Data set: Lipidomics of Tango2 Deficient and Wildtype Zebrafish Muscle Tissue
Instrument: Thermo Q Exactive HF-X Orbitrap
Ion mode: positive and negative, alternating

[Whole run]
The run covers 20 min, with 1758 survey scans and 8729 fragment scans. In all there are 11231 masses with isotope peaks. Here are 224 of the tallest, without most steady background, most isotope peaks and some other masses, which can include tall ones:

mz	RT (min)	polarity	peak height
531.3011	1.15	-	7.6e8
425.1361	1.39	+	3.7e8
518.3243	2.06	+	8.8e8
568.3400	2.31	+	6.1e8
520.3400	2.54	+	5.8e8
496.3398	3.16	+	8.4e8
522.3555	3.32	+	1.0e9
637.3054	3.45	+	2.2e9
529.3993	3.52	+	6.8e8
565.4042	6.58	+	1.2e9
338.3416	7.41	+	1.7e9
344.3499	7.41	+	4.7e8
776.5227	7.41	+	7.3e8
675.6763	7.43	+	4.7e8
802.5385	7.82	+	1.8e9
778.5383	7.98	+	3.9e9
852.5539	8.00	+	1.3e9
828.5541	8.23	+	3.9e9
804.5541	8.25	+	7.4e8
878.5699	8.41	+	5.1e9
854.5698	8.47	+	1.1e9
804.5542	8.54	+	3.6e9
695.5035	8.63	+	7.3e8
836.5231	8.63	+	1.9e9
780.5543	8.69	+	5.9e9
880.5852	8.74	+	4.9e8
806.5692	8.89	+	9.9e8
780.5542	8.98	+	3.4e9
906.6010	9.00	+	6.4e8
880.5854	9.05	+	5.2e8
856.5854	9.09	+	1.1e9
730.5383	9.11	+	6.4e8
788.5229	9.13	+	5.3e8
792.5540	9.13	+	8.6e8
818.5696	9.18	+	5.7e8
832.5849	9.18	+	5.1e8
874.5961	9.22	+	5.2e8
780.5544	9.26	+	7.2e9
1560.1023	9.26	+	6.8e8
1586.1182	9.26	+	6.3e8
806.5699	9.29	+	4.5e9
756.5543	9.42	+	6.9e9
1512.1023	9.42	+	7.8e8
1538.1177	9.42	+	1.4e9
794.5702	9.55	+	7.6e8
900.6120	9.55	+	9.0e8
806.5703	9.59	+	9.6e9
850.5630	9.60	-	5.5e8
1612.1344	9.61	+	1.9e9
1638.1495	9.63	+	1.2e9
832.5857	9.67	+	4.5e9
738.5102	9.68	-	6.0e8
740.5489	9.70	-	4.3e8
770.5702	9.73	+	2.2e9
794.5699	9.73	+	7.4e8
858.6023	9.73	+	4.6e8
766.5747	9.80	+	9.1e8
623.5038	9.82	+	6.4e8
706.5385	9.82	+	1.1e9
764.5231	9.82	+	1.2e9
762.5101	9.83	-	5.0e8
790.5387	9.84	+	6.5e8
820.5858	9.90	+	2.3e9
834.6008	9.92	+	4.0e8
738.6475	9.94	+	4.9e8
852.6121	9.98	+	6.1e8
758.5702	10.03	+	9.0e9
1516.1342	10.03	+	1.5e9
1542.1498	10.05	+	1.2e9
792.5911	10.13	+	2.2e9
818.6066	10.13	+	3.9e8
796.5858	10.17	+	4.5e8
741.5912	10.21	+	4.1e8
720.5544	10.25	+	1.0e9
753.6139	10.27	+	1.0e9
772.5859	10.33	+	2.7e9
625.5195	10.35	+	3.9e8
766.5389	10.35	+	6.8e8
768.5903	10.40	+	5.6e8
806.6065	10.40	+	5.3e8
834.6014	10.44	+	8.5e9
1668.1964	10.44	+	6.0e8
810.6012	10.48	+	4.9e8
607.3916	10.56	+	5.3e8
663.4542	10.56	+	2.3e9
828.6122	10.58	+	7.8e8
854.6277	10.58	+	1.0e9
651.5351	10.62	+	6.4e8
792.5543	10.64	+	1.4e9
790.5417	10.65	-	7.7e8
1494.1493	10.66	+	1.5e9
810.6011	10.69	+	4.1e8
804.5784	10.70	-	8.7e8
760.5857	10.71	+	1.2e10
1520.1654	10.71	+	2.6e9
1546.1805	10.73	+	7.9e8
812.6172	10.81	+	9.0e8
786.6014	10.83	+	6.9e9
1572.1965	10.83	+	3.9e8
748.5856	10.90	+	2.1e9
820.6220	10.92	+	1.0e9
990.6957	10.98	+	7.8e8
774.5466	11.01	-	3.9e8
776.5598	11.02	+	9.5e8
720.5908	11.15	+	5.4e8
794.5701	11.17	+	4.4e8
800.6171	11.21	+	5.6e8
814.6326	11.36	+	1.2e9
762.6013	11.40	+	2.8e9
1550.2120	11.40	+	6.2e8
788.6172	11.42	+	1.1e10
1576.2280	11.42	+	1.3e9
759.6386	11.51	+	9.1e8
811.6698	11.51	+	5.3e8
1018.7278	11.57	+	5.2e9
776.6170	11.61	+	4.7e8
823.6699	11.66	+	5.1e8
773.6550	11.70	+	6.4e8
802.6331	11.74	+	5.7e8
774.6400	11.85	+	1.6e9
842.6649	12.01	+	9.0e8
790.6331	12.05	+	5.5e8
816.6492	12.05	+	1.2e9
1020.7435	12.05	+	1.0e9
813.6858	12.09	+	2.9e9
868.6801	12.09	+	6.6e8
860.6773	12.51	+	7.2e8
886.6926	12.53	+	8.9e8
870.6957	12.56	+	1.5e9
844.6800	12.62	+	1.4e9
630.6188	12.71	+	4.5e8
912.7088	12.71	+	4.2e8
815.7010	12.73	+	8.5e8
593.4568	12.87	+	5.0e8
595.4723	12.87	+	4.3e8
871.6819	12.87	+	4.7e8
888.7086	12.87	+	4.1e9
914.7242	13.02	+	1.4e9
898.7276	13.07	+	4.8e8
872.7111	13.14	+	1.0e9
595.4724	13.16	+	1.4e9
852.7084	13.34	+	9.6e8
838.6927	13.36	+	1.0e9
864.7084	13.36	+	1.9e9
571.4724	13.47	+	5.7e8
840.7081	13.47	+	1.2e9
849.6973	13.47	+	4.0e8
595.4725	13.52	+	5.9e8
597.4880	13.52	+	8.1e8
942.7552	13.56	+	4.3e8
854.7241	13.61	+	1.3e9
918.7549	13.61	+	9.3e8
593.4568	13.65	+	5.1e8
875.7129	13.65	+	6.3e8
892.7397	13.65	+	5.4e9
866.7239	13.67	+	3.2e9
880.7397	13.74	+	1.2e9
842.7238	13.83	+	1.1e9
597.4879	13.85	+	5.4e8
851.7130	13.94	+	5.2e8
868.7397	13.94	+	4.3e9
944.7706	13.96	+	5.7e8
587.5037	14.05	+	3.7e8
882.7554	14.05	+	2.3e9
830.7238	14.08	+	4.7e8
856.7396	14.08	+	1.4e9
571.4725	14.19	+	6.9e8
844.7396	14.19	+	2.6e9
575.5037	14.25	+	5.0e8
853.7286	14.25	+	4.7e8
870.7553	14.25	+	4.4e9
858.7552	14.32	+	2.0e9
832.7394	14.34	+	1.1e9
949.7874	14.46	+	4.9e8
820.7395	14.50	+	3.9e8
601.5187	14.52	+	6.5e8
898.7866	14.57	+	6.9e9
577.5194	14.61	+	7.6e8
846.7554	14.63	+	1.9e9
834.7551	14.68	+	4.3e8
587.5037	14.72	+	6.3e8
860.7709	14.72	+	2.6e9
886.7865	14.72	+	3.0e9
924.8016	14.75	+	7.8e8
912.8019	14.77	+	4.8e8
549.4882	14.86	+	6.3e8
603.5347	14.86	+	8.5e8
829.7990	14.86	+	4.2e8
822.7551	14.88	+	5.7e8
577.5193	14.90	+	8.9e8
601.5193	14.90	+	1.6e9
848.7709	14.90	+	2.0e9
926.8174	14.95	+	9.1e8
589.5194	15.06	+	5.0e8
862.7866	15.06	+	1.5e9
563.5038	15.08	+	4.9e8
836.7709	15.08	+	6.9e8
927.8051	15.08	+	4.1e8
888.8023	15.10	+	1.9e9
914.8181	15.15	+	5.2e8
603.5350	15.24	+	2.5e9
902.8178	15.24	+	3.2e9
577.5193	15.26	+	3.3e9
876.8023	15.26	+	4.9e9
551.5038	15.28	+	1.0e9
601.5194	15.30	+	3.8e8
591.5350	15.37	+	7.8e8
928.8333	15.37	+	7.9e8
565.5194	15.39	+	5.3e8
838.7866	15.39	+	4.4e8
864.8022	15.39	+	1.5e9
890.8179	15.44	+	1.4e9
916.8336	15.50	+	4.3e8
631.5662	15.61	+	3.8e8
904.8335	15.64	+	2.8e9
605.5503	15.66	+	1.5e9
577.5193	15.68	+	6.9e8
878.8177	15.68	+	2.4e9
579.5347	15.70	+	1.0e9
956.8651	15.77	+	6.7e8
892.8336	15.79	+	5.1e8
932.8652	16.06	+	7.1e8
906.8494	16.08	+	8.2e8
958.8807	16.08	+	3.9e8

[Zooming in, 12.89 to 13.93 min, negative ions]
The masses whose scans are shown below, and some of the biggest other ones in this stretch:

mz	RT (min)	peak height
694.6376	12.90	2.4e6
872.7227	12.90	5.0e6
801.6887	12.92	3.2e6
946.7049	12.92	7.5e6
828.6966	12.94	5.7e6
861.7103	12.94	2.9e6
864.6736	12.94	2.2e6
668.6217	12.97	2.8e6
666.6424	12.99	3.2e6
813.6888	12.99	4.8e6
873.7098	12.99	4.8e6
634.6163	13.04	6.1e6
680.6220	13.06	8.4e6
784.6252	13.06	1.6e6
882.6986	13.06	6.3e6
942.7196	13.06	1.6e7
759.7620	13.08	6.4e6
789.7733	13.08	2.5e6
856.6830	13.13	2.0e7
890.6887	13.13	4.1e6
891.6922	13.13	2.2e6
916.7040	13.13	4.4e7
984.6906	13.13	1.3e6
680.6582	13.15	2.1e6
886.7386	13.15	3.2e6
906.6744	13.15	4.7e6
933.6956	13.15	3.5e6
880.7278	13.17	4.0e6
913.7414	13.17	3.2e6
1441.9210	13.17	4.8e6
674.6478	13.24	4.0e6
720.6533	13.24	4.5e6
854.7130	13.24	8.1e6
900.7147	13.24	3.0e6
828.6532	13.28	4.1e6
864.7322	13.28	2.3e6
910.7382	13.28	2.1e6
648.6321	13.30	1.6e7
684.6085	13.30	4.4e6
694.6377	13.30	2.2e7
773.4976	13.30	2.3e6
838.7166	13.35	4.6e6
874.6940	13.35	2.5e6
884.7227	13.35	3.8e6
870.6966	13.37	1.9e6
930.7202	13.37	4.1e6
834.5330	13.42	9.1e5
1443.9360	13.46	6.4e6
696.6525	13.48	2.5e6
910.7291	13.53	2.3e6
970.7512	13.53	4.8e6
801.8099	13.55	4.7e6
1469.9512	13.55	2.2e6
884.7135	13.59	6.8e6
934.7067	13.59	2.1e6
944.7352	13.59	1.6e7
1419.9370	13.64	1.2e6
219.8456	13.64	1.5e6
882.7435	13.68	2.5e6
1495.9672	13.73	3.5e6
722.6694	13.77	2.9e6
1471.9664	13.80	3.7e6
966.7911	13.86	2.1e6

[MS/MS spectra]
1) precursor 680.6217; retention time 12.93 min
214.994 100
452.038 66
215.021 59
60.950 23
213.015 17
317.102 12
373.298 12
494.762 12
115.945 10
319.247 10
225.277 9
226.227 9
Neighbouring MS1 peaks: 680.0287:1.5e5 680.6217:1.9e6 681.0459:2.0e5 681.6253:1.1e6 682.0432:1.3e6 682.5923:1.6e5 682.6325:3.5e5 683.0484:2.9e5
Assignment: Best ion formula, uncertain: C42H82NO5-. A better scan would help confirm this. Some main peaks are unassigned, so the spectrum may be mixed.

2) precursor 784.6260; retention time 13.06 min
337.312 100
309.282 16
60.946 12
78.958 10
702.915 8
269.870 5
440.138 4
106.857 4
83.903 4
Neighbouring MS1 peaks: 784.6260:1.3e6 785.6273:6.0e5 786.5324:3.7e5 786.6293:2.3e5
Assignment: Peaks explained: 337.312 C22H41O2-, 309.282 C20H37O2-. A weak lead: PE O-40:2, C45H88NO7P, [M-H]-.

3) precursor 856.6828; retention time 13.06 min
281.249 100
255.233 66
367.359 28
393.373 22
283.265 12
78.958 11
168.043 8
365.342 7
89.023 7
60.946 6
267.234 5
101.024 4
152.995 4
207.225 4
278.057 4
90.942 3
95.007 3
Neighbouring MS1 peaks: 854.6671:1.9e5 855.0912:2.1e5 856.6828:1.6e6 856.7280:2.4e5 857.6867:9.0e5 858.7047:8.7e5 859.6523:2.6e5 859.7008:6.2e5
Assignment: Assigned ions: 281.249 C18H33O2-, 255.233 C16H31O2-. Ion C49H95NO8P-, likely [M-H]- of C49H96NO8P; structure open. Class: Glycerophospholipids.
Chance of each structure for C49H96NO8P [M-H]-:
- CCCCCCCCC=CCCCCCCCC(=O)OC(COC(=O)CCCCCCCCCCCCCCCCCCCCCCC)COP(=O)(O)OCCN(C)C (7%)
- CCCCCCCCC=CCCCCCCCC(=O)OCC(COP(=O)(O)OCCN(C)C)OC(=O)CCCCCCCCCCCCCCCCCCCCCCC (7%)
- none of these (86%)

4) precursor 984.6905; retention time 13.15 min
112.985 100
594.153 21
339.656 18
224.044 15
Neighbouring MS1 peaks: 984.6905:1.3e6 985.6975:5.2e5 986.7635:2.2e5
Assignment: Best ion formula, uncertain: C52H100NNaO12P-. This ion alone may not settle the call.

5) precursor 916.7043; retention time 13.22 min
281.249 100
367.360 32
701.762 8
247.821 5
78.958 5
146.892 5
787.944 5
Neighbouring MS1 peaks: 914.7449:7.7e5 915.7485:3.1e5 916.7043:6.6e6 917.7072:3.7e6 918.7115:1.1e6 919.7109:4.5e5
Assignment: Ion C51H99NO10P-, likely [M+HCOO]- of C50H98NO8P; structure open. A better scan would help confirm this.

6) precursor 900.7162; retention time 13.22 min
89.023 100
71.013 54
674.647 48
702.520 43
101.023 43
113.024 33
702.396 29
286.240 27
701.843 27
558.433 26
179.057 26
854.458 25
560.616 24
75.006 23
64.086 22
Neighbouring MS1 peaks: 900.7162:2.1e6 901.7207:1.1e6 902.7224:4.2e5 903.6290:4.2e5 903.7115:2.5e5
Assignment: Fragment formulas: 702.520 C38H72NO10-, 674.647 C44H84NO3-. Best ion formula, uncertain: C51H98NO11-.

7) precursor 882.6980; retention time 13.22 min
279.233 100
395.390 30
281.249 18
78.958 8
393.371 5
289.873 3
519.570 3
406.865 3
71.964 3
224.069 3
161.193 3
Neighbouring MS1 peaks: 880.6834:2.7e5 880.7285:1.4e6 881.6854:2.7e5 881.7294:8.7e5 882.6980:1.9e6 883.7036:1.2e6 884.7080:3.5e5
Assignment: Best ion formula, uncertain: C51H97NO8P-. This ion alone may not settle the call.

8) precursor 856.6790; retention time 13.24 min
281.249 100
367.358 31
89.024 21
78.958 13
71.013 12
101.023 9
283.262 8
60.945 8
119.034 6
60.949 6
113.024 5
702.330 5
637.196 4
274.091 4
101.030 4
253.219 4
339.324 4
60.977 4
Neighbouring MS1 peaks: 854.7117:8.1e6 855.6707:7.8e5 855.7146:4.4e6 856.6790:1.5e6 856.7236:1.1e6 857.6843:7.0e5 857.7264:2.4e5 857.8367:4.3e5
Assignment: Best ion formula, uncertain: C49H95NO8P-. This ion alone may not settle the call.

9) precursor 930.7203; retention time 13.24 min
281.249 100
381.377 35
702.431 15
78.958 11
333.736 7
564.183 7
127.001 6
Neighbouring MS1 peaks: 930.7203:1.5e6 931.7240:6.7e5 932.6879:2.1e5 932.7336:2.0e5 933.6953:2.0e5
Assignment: Fragments: 381.377 C25H49O2-, 281.249 C18H33O2-. Ion C52H101NO10P-, likely [M+HCOO]- of C51H100NO8P; structure open.

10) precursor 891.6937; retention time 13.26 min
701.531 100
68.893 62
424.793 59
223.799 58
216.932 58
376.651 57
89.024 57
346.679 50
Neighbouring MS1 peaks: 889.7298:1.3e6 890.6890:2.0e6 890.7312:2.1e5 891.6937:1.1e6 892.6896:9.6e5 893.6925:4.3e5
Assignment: Best ion formula, uncertain: C49H97NO10P-. The selected precursor is its M+1 isotope peak.

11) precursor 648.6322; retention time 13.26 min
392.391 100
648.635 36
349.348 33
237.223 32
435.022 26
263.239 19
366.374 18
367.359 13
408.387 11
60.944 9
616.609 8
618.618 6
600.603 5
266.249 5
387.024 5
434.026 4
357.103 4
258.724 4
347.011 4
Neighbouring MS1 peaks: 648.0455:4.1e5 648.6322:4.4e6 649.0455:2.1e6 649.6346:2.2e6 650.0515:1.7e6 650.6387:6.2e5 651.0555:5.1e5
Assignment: Assigned product ions: 392.391 C26H50NO-, 349.348 C24H45O-, 263.239 C18H31O-, 237.223 C16H29O-. C42H83NO3, [M-H]-: Cer 42:1;O2 or an isomer (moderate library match). Sum composition; the individual chains are not resolved.

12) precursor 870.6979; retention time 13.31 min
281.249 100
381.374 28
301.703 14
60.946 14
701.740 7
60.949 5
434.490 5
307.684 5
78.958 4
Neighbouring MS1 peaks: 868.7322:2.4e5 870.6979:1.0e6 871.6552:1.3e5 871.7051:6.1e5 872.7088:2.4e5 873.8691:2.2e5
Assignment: Best ion formula, uncertain: C50H97NO8P-. This ion alone may not settle the call.

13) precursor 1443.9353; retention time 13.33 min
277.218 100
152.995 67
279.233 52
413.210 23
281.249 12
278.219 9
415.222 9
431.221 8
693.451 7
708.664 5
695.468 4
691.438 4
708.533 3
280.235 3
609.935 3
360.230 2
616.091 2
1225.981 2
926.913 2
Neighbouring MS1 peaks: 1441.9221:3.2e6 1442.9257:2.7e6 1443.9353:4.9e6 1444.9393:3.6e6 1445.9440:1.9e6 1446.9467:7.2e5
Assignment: Assigned product ions: 413.210 C21H34O6P-, 281.249 C18H33O2-, 279.233 C18H31O2-, 277.218 C18H29O2-. Ion C81H137O17P2-, likely [M-H]- of C81H138O17P2; structure open.

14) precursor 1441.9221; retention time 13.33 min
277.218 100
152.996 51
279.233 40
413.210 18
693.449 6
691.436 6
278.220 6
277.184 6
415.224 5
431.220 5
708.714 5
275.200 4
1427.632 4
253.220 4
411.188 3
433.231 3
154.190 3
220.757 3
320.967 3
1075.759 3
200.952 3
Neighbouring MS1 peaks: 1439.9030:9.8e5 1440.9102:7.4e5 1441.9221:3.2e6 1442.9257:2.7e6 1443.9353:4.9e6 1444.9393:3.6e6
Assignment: A weak lead: CL 72:11, C81H136O17P2, [M-H]-. A better scan would help confirm this.

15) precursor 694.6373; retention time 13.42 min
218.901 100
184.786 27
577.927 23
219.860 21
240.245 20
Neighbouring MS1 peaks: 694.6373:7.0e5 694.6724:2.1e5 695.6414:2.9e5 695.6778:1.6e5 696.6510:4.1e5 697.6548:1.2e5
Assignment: Comes out with scan 11, and together they fit one molecule, C42H83NO3, as [M-H]- there and [M+HCOO]- here. Going by this scan only: Reads as inorganic or metal-containing ion.

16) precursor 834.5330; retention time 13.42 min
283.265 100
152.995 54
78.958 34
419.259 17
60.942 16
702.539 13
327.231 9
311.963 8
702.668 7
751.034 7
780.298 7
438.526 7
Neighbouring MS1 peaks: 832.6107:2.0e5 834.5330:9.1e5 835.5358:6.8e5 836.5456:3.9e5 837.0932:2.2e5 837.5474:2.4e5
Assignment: Ion C46H77NO10P-, likely [M-H]- of C46H78NO10P; structure open. A better scan would help confirm this.

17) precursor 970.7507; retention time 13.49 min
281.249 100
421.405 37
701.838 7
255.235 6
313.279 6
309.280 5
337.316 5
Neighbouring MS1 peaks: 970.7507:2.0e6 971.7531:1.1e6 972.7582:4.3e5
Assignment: A weak lead: PC 46:2, C54H104NO8P, [M+HCOO]-.

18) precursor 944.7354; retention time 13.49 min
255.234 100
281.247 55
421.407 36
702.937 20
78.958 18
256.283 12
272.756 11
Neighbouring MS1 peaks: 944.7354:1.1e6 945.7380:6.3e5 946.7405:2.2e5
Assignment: Best ion formula, uncertain: C53H103NO10P-. Class: Glycerophospholipids. A better scan would help confirm this.

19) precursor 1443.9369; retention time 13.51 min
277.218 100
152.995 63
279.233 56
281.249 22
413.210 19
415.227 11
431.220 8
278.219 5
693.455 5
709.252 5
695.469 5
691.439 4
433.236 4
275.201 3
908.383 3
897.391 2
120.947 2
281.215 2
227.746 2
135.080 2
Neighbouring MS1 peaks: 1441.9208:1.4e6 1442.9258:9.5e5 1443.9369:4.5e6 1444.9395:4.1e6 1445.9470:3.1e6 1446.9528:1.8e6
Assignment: Assigned ions: 281.249 C18H33O2-, 279.233 C18H31O2-, 277.218 C18H29O2-. Ion C81H137O17P2-, likely [M-H]- of C81H138O17P2; structure open. Class: Glycerophospholipids.

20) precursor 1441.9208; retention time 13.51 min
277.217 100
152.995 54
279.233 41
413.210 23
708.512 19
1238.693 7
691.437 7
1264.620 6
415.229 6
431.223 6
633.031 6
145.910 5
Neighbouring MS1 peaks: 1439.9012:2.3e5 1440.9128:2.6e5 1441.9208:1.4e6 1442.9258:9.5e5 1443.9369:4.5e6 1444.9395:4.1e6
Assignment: Best ion formula, uncertain: C81H135O17P2-. A better scan would help confirm this.

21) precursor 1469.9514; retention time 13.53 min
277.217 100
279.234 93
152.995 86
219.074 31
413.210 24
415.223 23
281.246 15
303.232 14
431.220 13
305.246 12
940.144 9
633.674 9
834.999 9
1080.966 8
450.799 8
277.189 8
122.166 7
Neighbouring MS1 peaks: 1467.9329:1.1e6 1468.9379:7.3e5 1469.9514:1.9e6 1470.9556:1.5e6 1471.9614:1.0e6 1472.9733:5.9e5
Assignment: Best ion formula, uncertain: C83H139O17P2-.

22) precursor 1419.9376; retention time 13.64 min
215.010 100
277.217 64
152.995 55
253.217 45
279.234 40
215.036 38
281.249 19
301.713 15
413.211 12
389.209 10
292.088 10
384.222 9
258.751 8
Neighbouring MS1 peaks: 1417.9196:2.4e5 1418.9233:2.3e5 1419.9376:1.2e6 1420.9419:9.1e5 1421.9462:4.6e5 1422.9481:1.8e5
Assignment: Best ion formula, uncertain: C79H137O17P2-. A better scan would help confirm this.

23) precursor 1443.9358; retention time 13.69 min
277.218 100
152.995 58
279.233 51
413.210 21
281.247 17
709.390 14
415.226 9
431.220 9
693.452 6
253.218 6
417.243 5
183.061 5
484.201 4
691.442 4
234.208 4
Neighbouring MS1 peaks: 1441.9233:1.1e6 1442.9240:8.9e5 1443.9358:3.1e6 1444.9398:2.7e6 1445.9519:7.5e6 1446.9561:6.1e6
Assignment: Assigned product ions: 279.233 C18H31O2-, 277.218 C18H29O2-, 253.218 C16H29O2-. Ion C81H137O17P2-, likely [M-H]- of C81H138O17P2; structure open. Class: Glycerophospholipids.

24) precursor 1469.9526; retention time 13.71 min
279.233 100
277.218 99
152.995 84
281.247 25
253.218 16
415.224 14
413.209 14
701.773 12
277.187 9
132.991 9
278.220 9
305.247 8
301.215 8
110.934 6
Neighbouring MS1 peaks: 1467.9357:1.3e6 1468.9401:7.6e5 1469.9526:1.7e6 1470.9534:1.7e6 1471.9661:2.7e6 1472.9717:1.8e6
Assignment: Assigned ions: 277.218 C18H29O2-, 253.218 C16H29O2-. Best ion formula, uncertain: C83H139O17P2-.

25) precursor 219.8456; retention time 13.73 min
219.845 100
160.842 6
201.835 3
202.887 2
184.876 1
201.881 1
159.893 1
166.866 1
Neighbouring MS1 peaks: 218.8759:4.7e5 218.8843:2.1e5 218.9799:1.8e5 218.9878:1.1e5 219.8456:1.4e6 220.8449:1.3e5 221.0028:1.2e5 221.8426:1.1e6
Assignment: Reads as inorganic or metal-containing ion.

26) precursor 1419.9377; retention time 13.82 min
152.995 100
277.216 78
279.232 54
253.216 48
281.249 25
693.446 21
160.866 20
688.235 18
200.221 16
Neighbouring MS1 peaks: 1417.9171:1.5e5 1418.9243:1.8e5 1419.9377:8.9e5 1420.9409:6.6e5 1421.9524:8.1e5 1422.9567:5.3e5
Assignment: Best ion formula, uncertain: C79H137O17P2-. A better scan would help confirm this.

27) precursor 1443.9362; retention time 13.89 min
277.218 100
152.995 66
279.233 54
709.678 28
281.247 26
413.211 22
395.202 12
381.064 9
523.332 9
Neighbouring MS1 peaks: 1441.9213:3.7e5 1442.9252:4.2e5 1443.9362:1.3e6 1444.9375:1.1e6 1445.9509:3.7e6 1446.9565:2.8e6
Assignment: Assigned ions: 413.211 C21H34O6P-, 381.064 C20H13O8-, 277.218 C18H29O2-. Ion C81H137O17P2-, likely [M-H]- of C81H138O17P2; structure open.

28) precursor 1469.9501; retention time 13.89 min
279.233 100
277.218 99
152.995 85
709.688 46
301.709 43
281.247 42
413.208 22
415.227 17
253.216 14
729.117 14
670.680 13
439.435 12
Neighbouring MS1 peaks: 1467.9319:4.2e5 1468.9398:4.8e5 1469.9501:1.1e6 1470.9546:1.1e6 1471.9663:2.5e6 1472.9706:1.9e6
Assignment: Assigned product ions: 415.227 C21H36O6P-, 279.233 C18H31O2-, 277.218 C18H29O2-. Best ion formula, uncertain: C83H139O17P2-.

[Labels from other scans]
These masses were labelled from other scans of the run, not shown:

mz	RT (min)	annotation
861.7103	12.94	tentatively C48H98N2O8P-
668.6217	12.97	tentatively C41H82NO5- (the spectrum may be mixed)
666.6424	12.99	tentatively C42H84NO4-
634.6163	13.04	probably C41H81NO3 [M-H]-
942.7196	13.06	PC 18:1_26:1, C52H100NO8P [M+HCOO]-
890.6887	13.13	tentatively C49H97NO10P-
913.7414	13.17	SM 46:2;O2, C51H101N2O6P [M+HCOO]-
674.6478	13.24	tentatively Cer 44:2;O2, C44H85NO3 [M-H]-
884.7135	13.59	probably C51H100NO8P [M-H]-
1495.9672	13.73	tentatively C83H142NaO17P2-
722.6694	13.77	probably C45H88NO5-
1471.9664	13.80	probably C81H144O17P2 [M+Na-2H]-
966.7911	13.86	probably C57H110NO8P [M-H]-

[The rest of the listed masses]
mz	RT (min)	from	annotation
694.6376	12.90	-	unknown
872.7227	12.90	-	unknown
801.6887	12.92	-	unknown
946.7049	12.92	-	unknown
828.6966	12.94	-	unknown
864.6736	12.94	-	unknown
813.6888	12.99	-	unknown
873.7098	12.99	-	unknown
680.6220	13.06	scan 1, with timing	probably [M+HCOO]- of the molecule that gives 634.6163 (C41H81NO3)
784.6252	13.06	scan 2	tentatively PE O-40:2, C45H88NO7P [M-H]-
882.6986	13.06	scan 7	tentatively C51H97NO8P-
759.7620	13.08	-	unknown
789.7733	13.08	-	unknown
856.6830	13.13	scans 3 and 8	probably C49H96NO8P [M-H]-
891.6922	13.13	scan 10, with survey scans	probably an isotope peak of 890.6887
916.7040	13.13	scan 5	probably C50H98NO8P [M+HCOO]-
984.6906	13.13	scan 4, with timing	probably [M+HCOO+HCOONa]- of the molecule that gives 916.7040 (C50H98NO8P)
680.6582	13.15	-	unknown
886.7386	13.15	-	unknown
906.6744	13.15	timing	probably [M+Cl]- of the molecule that gives 916.7040 (C50H98NO8P)
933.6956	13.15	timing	probably [M+NO3]- of the molecule that gives 916.7040 (C50H98NO8P)
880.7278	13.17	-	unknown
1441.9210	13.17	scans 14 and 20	tentatively CL 72:11, C81H136O17P2 [M-H]-
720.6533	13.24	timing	probably [M+HCOO]- of the molecule that gives 674.6478 (tentatively Cer 44:2;O2)
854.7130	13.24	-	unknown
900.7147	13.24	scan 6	tentatively C51H98NO11-
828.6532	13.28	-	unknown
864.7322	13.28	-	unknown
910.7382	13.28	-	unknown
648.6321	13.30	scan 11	tentatively Cer 42:1;O2 or an isomer, C42H83NO3 [M-H]-
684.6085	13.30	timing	probably [M+Cl]- of the molecule that gives 648.6321 (tentatively Cer 42:1;O2 or an isomer)
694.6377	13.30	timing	probably [M+HCOO]- of the molecule that gives 648.6321 (tentatively Cer 42:1;O2 or an isomer)
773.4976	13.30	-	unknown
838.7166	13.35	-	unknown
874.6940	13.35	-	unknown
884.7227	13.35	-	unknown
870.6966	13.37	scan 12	tentatively C50H97NO8P-
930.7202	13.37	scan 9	probably C51H100NO8P [M+HCOO]-
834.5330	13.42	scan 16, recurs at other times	probably C46H78NO10P [M-H]- (perhaps background, or a peak's tail)
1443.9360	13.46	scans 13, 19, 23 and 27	probably C81H138O17P2 [M-H]-
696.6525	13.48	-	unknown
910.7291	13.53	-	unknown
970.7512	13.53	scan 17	tentatively PC 46:2, C54H104NO8P [M+HCOO]-
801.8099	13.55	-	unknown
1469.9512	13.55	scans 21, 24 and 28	tentatively C83H139O17P2-
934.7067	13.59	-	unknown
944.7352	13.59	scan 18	tentatively C53H103NO10P-
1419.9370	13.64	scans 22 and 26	tentatively C79H137O17P2-
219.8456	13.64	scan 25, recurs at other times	probably an inorganic or metal-containing ion (perhaps background, or a peak's tail)
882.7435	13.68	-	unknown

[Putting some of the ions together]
- At 13.04 min, 2 masses probably come from one molecule, C41H81NO3: 634.6163 [M-H]- and 680.6220 [M+HCOO]-.
- At 13.13 min, 4 masses probably come from one molecule, C50H98NO8P: 916.7040 [M+HCOO]-, 906.6744 [M+Cl]-, 933.6956 [M+NO3]- and 984.6906 [M+HCOO+HCOONa]-.
- At 13.24 min, 2 masses probably come from one molecule, tentatively Cer 44:2;O2 (C44H85NO3): 674.6478 [M-H]- and 720.6533 [M+HCOO]-.
- At 13.30 min, 3 masses probably come from one molecule, tentatively Cer 42:1;O2 or an isomer (C42H83NO3): 648.6321 [M-H]-, 694.6377 [M+HCOO]- and 684.6085 [M+Cl]-.